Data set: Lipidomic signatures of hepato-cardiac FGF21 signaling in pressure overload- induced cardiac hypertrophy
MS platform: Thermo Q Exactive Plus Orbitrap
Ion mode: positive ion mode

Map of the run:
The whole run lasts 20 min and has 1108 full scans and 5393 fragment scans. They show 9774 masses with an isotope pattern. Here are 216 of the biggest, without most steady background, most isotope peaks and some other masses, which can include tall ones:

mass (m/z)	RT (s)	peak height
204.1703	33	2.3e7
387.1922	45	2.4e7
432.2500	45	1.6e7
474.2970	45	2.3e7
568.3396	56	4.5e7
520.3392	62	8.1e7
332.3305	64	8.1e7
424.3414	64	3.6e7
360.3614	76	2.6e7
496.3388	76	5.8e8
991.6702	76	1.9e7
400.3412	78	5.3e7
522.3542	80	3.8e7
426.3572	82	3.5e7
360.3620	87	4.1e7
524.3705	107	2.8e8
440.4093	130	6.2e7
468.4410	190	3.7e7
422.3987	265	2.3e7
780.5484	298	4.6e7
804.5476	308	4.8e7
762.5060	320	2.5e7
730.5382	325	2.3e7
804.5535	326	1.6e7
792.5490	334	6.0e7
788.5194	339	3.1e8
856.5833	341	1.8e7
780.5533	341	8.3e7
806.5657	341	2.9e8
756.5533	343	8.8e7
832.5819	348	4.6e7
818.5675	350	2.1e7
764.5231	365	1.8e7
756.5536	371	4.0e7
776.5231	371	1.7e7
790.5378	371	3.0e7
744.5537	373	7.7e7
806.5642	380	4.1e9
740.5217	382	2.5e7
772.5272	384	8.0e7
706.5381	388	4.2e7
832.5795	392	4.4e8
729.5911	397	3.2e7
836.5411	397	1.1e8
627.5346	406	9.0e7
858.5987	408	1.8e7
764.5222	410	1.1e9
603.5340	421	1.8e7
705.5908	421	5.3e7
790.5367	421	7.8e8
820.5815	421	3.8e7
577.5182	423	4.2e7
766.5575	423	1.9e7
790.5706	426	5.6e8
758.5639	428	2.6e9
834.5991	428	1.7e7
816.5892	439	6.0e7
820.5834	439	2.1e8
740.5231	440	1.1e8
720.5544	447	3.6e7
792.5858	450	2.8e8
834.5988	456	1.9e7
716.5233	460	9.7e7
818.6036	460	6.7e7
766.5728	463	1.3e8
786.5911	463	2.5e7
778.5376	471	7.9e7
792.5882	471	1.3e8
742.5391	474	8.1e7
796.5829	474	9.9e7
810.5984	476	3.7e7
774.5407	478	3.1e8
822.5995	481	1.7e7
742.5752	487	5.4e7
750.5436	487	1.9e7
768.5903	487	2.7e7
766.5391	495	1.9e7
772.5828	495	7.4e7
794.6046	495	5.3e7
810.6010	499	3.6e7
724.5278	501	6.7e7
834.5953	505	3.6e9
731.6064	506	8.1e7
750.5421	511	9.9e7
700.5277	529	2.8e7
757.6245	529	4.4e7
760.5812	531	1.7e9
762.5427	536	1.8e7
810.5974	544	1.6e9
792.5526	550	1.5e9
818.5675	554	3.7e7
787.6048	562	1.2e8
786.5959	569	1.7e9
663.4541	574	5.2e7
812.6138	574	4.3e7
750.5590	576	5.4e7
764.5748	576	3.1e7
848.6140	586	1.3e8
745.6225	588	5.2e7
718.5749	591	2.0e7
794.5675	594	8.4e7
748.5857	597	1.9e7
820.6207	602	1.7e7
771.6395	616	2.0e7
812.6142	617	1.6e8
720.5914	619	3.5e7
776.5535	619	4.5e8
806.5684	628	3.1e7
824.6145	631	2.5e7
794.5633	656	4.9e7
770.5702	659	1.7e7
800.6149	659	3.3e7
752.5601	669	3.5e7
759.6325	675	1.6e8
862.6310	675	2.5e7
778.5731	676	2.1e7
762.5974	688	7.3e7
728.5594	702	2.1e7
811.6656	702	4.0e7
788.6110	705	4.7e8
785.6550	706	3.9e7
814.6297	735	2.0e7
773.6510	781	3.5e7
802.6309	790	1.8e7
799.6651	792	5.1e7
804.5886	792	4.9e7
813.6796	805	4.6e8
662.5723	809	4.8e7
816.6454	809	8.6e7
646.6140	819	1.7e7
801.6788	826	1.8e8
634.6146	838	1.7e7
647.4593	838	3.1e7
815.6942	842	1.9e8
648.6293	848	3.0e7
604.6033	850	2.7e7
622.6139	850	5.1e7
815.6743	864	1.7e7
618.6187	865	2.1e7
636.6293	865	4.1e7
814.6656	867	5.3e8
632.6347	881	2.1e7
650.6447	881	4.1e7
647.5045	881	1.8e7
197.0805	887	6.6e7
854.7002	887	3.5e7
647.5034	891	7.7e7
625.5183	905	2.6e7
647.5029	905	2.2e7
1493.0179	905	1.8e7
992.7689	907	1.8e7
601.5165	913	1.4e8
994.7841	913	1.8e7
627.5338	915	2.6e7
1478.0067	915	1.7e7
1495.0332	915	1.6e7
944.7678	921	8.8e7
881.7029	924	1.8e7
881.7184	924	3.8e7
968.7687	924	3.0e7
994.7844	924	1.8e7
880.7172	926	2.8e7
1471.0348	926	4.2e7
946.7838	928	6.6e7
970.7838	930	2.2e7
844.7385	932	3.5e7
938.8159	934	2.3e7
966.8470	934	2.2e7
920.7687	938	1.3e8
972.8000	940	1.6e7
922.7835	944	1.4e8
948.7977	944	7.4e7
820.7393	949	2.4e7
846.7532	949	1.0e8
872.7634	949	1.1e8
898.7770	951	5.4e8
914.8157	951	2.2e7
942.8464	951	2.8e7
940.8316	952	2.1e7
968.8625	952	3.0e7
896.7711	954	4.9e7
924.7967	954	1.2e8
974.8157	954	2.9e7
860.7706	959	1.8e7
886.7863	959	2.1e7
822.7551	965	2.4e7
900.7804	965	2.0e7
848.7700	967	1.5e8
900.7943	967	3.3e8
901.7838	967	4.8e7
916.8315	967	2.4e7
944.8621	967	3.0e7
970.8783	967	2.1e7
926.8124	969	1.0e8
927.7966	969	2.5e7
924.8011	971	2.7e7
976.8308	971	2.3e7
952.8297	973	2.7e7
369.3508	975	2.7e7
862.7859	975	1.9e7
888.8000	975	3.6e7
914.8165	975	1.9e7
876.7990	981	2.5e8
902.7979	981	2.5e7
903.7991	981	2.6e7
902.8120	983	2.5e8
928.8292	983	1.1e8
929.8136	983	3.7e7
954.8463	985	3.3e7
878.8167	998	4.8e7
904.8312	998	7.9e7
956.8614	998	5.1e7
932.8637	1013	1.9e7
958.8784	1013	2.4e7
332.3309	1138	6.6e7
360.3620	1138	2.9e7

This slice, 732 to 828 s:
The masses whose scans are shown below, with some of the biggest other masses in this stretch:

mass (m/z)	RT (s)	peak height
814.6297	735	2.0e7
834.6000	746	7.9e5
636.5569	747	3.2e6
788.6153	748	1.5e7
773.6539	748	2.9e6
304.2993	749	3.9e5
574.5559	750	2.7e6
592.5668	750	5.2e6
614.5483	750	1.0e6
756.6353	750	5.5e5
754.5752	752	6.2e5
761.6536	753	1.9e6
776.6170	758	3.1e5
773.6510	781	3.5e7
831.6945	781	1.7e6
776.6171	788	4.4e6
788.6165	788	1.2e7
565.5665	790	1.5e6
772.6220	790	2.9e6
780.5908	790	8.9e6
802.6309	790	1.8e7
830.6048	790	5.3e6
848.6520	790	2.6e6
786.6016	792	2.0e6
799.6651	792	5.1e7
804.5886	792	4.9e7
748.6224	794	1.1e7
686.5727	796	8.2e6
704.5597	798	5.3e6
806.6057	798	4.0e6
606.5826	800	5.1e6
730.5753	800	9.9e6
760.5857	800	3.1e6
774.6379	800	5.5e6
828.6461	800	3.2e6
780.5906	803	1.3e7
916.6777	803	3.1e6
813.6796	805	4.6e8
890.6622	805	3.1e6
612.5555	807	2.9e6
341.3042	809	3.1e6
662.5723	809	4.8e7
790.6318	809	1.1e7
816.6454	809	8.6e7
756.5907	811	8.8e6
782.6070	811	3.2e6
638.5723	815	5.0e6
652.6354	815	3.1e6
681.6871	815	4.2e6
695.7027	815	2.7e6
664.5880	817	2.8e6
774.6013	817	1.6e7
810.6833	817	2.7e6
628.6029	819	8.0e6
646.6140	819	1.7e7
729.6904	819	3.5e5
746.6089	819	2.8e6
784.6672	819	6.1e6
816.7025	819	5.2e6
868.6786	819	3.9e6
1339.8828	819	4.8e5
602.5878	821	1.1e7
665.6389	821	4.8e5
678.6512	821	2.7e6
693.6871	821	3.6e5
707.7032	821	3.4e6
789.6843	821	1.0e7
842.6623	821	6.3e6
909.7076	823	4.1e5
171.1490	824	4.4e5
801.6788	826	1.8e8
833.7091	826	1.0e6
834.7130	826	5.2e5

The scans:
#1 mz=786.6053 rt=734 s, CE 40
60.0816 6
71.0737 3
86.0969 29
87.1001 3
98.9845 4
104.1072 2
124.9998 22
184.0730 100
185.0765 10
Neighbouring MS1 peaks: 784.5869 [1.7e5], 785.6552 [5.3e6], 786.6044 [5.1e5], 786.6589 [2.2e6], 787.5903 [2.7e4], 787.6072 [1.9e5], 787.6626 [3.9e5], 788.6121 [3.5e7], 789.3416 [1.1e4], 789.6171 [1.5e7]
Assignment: Composition C44H85NO8P+; not identified further. Class: Glycerophospholipids.
Assigned peaks:
  124.9998: C2H6O4P+
  86.0969: C5H12N+
  60.0816: C3H10N+

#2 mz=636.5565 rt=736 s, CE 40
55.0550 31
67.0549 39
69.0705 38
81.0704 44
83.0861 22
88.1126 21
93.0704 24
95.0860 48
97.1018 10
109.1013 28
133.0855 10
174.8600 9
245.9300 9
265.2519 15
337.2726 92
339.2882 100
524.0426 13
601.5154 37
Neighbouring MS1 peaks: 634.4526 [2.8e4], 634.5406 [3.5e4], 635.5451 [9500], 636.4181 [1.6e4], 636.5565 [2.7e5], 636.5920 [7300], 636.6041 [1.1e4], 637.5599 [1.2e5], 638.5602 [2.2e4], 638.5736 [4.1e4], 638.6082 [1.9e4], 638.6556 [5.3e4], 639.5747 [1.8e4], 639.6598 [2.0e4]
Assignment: Composition C39H74NO5+; not identified further. Class: Glycerolipids.
Assigned peaks:
  339.2882: C21H39O3+
  337.2726: C21H37O3+
  265.2519: C18H33O+
  109.1013: C8H13+
  97.1018: C7H13+
  95.0860: C7H11+
  93.0704: C7H9+
  83.0861: C6H11+
  81.0704: C6H9+
  69.0705: C5H9+
  67.0549: C5H7+
  55.0550: C4H7+

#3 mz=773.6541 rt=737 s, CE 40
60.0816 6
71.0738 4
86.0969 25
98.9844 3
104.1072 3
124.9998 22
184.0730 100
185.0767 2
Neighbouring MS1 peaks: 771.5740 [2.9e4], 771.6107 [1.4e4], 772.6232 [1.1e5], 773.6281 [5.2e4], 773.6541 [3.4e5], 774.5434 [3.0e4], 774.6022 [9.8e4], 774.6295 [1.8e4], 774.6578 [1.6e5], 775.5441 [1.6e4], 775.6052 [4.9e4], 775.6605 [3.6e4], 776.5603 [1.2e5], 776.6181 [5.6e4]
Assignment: Lipid: SM 39:1;O2 (C44H89N2O6P, [M+H]+).
Assigned peaks:
  124.9998: C2H6O4P+
  86.0969: C5H12N+
  60.0816: C3H10N+

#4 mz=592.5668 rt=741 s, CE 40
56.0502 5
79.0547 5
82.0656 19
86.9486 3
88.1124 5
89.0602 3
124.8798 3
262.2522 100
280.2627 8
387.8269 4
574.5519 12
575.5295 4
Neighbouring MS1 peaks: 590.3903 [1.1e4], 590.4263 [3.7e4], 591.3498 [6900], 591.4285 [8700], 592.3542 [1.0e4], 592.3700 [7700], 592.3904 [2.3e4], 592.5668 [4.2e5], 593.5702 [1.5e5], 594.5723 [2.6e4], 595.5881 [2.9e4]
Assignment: Likely formula C38H73NO3 ([M+H]+, ion C38H74NO3+). Class: Fatty Acyls.
Assigned peaks:
  280.2627: C18H34NO+
  262.2522: C18H32N+
  88.1124: C5H14N+
  82.0656: C5H8N+
  79.0547: C6H7+
  56.0502: C3H6N+

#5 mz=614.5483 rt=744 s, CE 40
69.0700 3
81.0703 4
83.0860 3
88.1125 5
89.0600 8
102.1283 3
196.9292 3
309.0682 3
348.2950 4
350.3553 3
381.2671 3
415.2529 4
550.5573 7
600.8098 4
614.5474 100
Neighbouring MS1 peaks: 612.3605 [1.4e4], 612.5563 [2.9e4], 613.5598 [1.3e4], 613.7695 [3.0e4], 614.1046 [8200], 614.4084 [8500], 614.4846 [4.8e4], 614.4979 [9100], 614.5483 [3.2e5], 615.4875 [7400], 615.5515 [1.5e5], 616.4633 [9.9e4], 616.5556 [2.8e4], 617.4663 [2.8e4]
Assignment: Elutes with scan 4, and together they fit one molecule, C38H73NO3, as [M+H]+ there and [M+Na]+ here. Tentatively the lipid Cer 38:2;O2 (C38H73NO3, [M+Na]+). Another ion of the same compound would help confirm this.
Assigned peaks:
  614.5474: C38H73NNaO3+ (precursor)
  550.5573: C36H72NO2+ (loss of C2HNaO)
  102.1283: C6H16N+
  88.1125: C5H14N+
  83.0860: C6H11+
  81.0703: C6H9+
  69.0700: C5H9+

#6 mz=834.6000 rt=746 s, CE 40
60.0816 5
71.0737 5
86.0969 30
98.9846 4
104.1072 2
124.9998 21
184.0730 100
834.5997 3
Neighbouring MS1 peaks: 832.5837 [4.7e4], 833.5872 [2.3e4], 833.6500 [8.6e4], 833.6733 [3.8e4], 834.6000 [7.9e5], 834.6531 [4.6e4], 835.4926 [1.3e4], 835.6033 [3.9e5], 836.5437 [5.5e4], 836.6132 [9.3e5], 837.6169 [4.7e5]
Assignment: [M+H]+ of PC 40:6, C48H84NO8P (rule-based lipid annotation).
Assigned peaks:
  834.5997: C48H85NO8P+ (precursor)
  124.9998: C2H6O4P+
  86.0969: C5H12N+
  60.0816: C3H10N+

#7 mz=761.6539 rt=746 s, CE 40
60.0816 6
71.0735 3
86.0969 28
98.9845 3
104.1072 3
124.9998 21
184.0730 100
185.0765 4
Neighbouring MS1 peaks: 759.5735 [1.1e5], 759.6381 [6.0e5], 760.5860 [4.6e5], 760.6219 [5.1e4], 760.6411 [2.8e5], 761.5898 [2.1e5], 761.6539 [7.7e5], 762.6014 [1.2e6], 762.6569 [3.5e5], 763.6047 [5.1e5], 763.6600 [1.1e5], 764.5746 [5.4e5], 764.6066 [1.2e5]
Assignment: sphingomyelin; SM 38:0;O2; C43H89N2O6P; [M+H]+.
Assigned peaks:
  124.9998: C2H6O4P+
  86.0969: C5H12N+
  60.0816: C3H10N+

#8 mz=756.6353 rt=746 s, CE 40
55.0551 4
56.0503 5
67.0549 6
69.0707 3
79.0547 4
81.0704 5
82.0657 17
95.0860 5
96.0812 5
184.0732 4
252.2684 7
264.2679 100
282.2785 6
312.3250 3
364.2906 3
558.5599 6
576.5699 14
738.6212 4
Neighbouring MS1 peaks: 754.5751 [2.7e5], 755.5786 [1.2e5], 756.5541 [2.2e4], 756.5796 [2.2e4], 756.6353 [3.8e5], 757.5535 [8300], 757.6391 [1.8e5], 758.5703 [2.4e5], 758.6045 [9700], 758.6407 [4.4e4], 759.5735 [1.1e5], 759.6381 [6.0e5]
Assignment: hexosylceramide; HexCer 18:1;O2/20:0; C44H85NO8; [M+H]+.
Assigned peaks:
  576.5699: C38H74NO2+ (loss of C6H12O6)
  558.5599: C38H72NO+ (loss of C6H14O7)
  282.2785: C18H36NO+
  264.2679: C18H34N+
  252.2684: C17H34N+
  96.0812: C6H10N+
  95.0860: C7H11+
  82.0657: C5H8N+
  81.0704: C6H9+
  79.0547: C6H7+
  67.0549: C5H7+
  56.0503: C3H6N+

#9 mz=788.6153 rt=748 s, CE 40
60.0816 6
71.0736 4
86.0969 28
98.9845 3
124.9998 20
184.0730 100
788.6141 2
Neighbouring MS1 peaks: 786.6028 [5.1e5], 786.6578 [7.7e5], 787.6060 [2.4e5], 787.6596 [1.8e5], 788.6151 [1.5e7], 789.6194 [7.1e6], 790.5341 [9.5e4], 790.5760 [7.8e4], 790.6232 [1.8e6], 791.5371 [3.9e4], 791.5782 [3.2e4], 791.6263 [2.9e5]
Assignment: PC 36:1, C44H86NO8P, [M+H]+; phosphatidylcholine by its class-specific fragments.
Assigned peaks:
  788.6141: C44H87NO8P+ (precursor)
  124.9998: C2H6O4P+
  86.0969: C5H12N+
  60.0816: C3H10N+

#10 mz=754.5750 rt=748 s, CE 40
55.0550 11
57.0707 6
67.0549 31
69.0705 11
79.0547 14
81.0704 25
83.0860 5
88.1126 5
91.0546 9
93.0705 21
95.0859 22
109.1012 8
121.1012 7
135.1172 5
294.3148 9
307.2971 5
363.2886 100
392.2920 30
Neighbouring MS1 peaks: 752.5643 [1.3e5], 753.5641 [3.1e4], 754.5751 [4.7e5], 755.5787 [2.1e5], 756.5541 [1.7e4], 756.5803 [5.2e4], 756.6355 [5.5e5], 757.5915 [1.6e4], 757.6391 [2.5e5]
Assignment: Composition C43H81NO7P+; not identified further. Class: Glycerophospholipids.
Assigned peaks:
  392.2920: C20H43NO4P+
  363.2886: C23H39O3+
  294.3148: C20H40N+
  135.1172: C10H15+
  121.1012: C9H13+
  109.1012: C8H13+
  95.0859: C7H11+
  93.0705: C7H9+
  91.0546: C7H7+
  88.1126: C5H14N+
  83.0860: C6H11+
  81.0704: C6H9+
  79.0547: C6H7+
  69.0705: C5H9+
  67.0549: C5H7+
  57.0707: C4H9+
  55.0550: C4H7+

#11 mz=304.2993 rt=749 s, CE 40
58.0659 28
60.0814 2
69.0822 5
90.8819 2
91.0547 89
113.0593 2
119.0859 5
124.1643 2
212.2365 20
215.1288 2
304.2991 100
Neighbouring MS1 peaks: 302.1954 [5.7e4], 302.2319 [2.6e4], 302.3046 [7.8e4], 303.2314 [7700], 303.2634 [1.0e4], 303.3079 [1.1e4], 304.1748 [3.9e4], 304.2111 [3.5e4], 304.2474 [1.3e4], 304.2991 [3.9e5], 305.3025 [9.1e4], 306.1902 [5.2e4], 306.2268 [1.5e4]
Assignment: Benzododecinium, CCCCCCCCCCCC[N+](C)(C)Cc1ccccc1 or a close isomer (C21H38N, [M]+). Class: Benzene and substituted derivatives.
Assigned peaks:
  304.2991: C21H38N+ (precursor)
  119.0859: C9H11+ (loss of C12H27N)
  91.0547: C7H7+
  58.0659: C3H8N+

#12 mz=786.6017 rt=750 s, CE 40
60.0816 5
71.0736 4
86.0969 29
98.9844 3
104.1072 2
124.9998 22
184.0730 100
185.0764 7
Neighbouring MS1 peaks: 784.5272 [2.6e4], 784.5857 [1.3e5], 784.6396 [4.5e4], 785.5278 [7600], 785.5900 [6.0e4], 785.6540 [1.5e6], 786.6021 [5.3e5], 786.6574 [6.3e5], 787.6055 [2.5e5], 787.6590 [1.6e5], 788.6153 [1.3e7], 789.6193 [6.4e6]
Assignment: Composition C44H85NO8P+; not identified further. Class: Glycerophospholipids.
Assigned peaks:
  124.9998: C2H6O4P+
  86.0969: C5H12N+
  60.0816: C3H10N+

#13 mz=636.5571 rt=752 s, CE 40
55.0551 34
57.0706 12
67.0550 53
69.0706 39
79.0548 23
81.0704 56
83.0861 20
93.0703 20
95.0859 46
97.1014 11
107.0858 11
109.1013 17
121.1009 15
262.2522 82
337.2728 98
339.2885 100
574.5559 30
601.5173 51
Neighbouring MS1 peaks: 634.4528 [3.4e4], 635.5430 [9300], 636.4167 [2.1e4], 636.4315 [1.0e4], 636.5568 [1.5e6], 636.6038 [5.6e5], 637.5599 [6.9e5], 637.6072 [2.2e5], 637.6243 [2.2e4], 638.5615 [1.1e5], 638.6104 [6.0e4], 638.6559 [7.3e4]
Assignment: Composition C39H74NO5+; not identified further. Class: Glycerolipids.
Assigned peaks:
  601.5173: C39H69O4+ (loss of H2O + NH3)
  574.5559: C38H72NO2+ (loss of CH2O3)
  339.2885: C21H39O3+
  337.2728: C21H37O3+
  262.2522: C18H32N+
  121.1009: C9H13+
  109.1013: C8H13+
  107.0858: C8H11+
  97.1014: C7H13+
  95.0859: C7H11+
  93.0703: C7H9+
  83.0861: C6H11+
  81.0704: C6H9+
  79.0548: C6H7+
  69.0706: C5H9+
  67.0550: C5H7+
  57.0706: C4H9+
  55.0551: C4H7+

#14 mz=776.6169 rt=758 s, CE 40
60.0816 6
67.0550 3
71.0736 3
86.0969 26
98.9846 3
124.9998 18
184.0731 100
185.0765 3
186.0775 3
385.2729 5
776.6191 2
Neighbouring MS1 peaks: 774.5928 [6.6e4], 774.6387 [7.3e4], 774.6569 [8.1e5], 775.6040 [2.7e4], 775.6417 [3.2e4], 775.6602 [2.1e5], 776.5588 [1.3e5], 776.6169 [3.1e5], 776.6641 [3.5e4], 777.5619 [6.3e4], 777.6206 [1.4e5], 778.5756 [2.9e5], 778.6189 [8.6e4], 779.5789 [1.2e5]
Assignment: PC 35:0, C43H86NO8P, [M+H]+; phosphatidylcholine by its class-specific fragments.
Assigned peaks:
  776.6191: C43H87NO8P+ (precursor)
  124.9998: C2H6O4P+
  86.0969: C5H12N+
  60.0816: C3H10N+

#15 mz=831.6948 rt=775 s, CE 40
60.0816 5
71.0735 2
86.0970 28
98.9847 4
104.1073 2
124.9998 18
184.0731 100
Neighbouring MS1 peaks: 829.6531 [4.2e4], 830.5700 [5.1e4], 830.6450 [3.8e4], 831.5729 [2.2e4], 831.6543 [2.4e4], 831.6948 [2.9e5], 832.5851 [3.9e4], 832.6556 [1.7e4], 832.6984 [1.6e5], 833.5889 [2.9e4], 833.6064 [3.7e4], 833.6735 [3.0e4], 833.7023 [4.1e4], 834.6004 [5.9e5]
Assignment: Composition C47H96N2O7P+; not identified further. Another ion of the same compound would help confirm this.
Assigned peaks:
  124.9998: C2H6O4P+
  86.0970: C5H12N+
  60.0816: C3H10N+

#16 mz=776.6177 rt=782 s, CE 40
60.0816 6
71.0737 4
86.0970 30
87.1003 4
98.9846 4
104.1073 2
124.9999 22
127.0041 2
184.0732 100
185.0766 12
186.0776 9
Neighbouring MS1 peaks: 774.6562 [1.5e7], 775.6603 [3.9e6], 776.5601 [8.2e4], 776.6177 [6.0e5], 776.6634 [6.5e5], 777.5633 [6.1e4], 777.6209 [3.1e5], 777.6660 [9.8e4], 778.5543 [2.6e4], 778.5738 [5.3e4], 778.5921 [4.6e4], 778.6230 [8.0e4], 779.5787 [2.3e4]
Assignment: Lipid PC 35:0 (C43H86NO8P, [M+H]+); chains and positions are not fixed.
Assigned peaks:
  124.9999: C2H6O4P+
  98.9846: H4O4P+
  86.0970: C5H12N+
  60.0816: C3H10N+

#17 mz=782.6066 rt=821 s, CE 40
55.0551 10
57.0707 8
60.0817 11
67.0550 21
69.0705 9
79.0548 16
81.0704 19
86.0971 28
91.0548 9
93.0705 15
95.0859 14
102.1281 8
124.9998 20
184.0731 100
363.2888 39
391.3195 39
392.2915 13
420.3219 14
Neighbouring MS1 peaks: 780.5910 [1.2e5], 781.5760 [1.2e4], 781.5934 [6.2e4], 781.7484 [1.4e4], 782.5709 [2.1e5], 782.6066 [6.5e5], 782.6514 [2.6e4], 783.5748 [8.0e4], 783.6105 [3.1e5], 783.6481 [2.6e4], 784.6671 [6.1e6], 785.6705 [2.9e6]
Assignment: Ion formula probably C45H85NO7P+.
Assigned peaks:
  392.2915: C20H43NO4P+
  391.3195: C25H43O3+
  363.2888: C23H39O3+
  124.9998: C2H6O4P+
  102.1281: C6H16N+
  95.0859: C7H11+
  93.0705: C7H9+
  91.0548: C7H7+
  86.0971: C5H12N+
  81.0704: C6H9+
  79.0548: C6H7+
  69.0705: C5H9+
  67.0550: C5H7+
  60.0817: C3H10N+
  57.0707: C4H9+
  55.0551: C4H7+

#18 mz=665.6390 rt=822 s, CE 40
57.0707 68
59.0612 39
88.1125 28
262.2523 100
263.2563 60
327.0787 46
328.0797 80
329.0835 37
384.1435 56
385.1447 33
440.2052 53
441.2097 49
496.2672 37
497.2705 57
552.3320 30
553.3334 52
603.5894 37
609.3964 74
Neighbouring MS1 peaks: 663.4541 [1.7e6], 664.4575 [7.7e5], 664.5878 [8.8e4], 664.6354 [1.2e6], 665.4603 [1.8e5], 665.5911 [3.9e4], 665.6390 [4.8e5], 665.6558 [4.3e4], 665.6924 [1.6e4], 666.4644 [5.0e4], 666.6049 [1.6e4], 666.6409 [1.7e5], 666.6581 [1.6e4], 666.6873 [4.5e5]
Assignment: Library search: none. No confident formula. Fragments with one fitting formula: 88.1125 C5H14N+, 59.0612 C2H7N2+, 57.0707 C4H9+.

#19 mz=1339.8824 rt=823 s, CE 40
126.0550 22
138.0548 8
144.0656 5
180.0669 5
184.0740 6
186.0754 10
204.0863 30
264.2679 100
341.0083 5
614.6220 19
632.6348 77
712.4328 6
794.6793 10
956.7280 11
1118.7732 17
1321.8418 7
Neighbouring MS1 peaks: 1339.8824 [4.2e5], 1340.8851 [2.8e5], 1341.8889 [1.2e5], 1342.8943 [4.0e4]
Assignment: Likely formula C68H126N2O23 ([M+H]+, ion C68H127N2O23+). Class: Sphingolipids.
Assigned peaks:
  956.7280: C50H102NO15+
  264.2679: C18H34N+
  204.0863: C8H14NO5+
  180.0669: C9H10NO3+
  144.0656: C6H10NO3+
  138.0548: C7H8NO2+
  126.0550: C6H8NO2+
Possible structures for C68H126N2O23 [M+H]+ (probability):
  Gb4Cer d18:1/24:0, CCCCCCCCCCCCCC=CC(O)C(COC1OC(CO)C(OC2OC(CO)C(OC3OC(CO)C(O)C(OC4OC(CO)C(O)C(O)C4NC(C)=O)C3O)C(O)C2O)C(O)C1O)NC(=O)CCCCCCCCCCCCCCCCCCCCCCC, p=0.09
  GA1 d18:1/24:0, CCCCCCCCCCCCCC=CC(O)C(COC1OC(CO)C(OC2OC(CO)C(OC3OC(CO)C(O)C(OC4OC(CO)C(O)C(O)C4O)C3NC(C)=O)C(O)C2O)C(O)C1O)NC(=O)CCCCCCCCCCCCCCCCCCCCCCC, p=0.03
  none of these, p=0.88

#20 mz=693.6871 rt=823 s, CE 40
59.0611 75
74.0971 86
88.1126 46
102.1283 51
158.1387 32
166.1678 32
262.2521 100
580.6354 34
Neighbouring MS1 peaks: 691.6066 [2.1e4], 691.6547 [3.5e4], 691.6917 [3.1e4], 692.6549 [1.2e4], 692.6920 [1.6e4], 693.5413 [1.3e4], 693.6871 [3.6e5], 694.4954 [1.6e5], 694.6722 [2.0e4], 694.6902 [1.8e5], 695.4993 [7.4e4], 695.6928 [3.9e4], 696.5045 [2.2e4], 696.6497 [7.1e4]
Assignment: Tentatively the lipid Cer 44:2;O2 (C44H85NO3, [M+NH4]+). A better scan would help confirm this.
Assigned peaks:
  262.2521: C18H32N+
  102.1283: C6H16N+
  88.1126: C5H14N+
  74.0971: C4H12N+
  59.0611: C2H7N2+

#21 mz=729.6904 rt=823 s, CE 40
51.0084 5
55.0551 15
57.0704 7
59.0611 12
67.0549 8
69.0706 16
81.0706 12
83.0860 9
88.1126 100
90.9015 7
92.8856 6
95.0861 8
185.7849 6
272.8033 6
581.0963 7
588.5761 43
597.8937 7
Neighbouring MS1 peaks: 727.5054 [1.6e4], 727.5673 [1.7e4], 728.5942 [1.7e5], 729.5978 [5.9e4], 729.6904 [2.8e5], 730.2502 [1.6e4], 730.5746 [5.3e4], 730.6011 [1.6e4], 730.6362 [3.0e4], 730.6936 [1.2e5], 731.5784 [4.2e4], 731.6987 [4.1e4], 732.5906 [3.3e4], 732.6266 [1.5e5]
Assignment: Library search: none. No confident formula. Fragments with one fitting formula: 95.0861 C7H11+, 88.1126 C5H14N+, 83.0860 C6H11+, 81.0706 C6H9+, 69.0706 C5H9+, 67.0549 C5H7+, 59.0611 C2H7N2+, 57.0704 C4H9+, 55.0551 C4H7+.

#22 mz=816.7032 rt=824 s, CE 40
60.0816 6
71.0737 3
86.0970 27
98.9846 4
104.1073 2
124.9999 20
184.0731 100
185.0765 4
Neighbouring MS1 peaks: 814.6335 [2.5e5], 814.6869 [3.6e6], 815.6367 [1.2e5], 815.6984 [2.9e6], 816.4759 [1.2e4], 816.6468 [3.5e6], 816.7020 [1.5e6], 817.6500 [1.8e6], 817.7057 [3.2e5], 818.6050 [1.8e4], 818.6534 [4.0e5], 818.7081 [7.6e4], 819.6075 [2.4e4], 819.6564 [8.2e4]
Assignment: Likely the lipid SM 42:1;O2 (C47H95N2O6P, [M+H]+). The selected precursor is its M+1 isotope peak. The spectrum may be mixed.

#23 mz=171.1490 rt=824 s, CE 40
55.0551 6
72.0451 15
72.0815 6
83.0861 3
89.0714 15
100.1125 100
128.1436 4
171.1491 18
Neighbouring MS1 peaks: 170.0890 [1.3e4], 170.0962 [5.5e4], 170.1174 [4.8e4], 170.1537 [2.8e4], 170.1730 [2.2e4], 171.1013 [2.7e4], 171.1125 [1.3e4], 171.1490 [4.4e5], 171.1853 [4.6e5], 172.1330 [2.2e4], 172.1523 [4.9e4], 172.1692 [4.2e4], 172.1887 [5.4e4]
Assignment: Likely formula C9H18N2O ([M+H]+, ion C9H19N2O+). The spectrum may be mixed.
Assigned peaks:
  171.1491: C9H19N2O+ (precursor)
  128.1436: C8H18N+ (loss of HNCO)
  100.1125: C6H14N+ (loss of C3H5NO)
  89.0714: C3H9N2O+ (loss of C6H10)
  72.0815: C4H10N+ (loss of C5H9NO)
  72.0451: C3H6NO+ (loss of C6H13N)
  55.0551: C4H7+ (loss of C5H12N2O)

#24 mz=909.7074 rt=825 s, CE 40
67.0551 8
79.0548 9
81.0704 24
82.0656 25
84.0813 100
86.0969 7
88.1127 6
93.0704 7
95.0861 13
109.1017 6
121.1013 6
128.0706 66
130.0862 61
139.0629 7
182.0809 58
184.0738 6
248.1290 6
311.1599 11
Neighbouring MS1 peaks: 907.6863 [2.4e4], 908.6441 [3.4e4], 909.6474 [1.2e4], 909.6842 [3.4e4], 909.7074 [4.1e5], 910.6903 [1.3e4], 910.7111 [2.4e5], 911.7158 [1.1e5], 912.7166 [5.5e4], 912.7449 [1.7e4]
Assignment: Ion formula probably C52H98N2O8P+. Another ion of the same compound would help confirm this.
Assigned peaks:
  311.1599: C15H23N2O5+
  248.1290: C14H18NO3+
  182.0809: C9H12NO3+
  130.0862: C6H12NO2+
  128.0706: C6H10NO2+
  121.1013: C9H13+
  109.1017: C8H13+
  95.0861: C7H11+
  93.0704: C7H9+
  88.1127: C5H14N+
  86.0969: C5H12N+
  84.0813: C5H10N+
  82.0656: C5H8N+
  81.0704: C6H9+
  79.0548: C6H7+
  67.0551: C5H7+

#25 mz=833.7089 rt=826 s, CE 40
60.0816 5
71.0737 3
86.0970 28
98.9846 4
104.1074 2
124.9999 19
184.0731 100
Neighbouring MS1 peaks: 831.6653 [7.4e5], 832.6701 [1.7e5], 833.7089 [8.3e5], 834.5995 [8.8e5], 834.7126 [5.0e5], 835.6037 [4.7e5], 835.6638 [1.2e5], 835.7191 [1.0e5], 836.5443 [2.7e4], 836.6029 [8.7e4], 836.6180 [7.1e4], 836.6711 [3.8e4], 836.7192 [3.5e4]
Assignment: Likely formula C47H97N2O7P ([M+H]+, ion C47H98N2O7P+).
Assigned peaks:
  124.9999: C2H6O4P+
  98.9846: H4O4P+
  86.0970: C5H12N+
  60.0816: C3H10N+

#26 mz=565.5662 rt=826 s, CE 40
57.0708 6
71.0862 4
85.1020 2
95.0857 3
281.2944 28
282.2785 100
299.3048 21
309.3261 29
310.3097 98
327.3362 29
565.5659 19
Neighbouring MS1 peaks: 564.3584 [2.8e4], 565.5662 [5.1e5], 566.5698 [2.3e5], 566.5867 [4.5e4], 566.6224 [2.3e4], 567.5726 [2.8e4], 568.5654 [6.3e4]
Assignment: [M+H]+ of C36H72N2O2; probably N-[2-(hexadecanoylamino)ethyl]octadecanamide, CCCCCCCCCCCCCCCCCC(=O)NCCNC(=O)CCCCCCCCCCCCCCC or a near isomer. Class: Fatty Acyls.
Assigned peaks:
  565.5659: C36H73N2O2+ (precursor)
  327.3362: C20H43N2O+
  310.3097: C20H40NO+
  309.3261: C20H41N2+
  299.3048: C18H39N2O+
  282.2785: C18H36NO+
  281.2944: C18H37N2+
  57.0708: C4H9+

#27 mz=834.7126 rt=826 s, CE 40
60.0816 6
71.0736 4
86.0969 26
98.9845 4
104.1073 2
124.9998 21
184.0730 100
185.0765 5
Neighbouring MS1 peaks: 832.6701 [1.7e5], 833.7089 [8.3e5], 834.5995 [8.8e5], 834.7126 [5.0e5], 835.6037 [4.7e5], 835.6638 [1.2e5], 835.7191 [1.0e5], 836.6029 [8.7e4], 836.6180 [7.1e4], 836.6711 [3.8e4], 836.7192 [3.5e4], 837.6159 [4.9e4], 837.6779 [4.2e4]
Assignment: Likely the lipid SM 42:0;O3 (C47H97N2O7P, [M+H]+). The selected precursor is its M+1 isotope peak. The spectrum may be mixed.

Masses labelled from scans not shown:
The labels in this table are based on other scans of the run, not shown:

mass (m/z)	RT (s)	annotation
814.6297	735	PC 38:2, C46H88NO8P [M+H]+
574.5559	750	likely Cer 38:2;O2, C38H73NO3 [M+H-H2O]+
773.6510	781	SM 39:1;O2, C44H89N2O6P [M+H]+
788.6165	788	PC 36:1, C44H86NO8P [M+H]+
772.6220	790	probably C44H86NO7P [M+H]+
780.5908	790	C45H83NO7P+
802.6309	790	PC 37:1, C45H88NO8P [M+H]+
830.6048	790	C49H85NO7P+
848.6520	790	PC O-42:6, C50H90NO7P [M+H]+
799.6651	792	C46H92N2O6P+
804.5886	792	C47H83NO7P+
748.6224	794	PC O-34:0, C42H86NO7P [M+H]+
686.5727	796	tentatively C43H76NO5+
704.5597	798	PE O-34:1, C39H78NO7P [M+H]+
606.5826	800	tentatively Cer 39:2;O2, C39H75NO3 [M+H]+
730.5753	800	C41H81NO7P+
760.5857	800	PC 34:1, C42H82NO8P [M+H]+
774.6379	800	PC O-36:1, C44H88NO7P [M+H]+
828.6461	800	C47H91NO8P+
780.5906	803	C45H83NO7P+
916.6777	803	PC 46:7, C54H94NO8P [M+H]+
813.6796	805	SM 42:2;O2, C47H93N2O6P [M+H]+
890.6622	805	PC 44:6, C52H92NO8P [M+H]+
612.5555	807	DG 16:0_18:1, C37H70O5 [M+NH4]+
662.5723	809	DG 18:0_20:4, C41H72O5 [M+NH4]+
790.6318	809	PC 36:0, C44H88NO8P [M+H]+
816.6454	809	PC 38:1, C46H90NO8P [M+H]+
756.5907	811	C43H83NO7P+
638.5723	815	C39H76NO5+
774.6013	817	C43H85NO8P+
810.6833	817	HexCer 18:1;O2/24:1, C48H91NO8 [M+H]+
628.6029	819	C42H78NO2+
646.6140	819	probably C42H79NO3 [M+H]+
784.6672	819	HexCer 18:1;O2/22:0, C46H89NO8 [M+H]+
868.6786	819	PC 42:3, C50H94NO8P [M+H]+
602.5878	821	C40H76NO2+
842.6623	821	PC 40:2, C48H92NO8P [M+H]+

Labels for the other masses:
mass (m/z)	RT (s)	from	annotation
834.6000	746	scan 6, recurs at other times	PC 40:6, C48H84NO8P [M+H]+ (perhaps background, or a peak's tail)
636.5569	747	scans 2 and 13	C39H74NO5+
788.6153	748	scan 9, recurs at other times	PC 36:1, C44H86NO8P [M+H]+ (perhaps background, or a peak's tail)
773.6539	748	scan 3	SM 39:1;O2, C44H89N2O6P [M+H]+
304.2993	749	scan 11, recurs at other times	Benzododecinium or an isomer, C21H38N [M]+, usually a lab contaminant (perhaps background, or a peak's tail)
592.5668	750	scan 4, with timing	probably [M+H]+ of the molecule that gives 574.5559 (likely Cer 38:2;O2)
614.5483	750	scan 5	tentatively Cer 38:2;O2, C38H73NO3 [M+Na]+
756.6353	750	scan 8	HexCer 18:1;O2/20:0, C44H85NO8 [M+H]+
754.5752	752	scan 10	C43H81NO7P+
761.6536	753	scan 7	SM 38:0;O2, C43H89N2O6P [M+H]+
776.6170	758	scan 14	PC 35:0, C43H86NO8P [M+H]+
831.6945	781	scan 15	probably C47H96N2O7P+
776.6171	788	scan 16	PC 35:0, C43H86NO8P [M+H]+
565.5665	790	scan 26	likely N-[2-(hexadecanoylamino)ethyl]octadecanamide or an isomer, C36H72N2O2 [M+H]+, usually a lab contaminant
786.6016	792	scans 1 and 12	C44H85NO8P+
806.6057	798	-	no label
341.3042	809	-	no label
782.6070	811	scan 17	tentatively C45H85NO7P+
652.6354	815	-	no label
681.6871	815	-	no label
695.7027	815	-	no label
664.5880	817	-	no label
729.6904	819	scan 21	no label
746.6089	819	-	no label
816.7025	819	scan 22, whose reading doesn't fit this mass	no label
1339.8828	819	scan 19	probably C68H126N2O23 [M+H]+
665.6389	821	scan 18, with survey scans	probably an isotope peak of 664.6353
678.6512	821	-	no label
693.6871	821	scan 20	tentatively Cer 44:2;O2, C44H85NO3 [M+NH4]+
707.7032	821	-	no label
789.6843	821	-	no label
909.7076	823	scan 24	tentatively C52H98N2O8P+
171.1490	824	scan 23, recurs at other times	probably C9H18N2O [M+H]+ (the spectrum may be mixed) (perhaps background, or a peak's tail)
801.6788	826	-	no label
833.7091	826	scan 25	probably C47H97N2O7P [M+H]+
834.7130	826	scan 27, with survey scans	probably an isotope peak of 833.7091

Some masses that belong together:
- At 750 s, 2 masses probably come from one molecule, likely Cer 38:2;O2 (C38H73NO3): 574.5559 [M+H-H2O]+ and 592.5668 [M+H]+.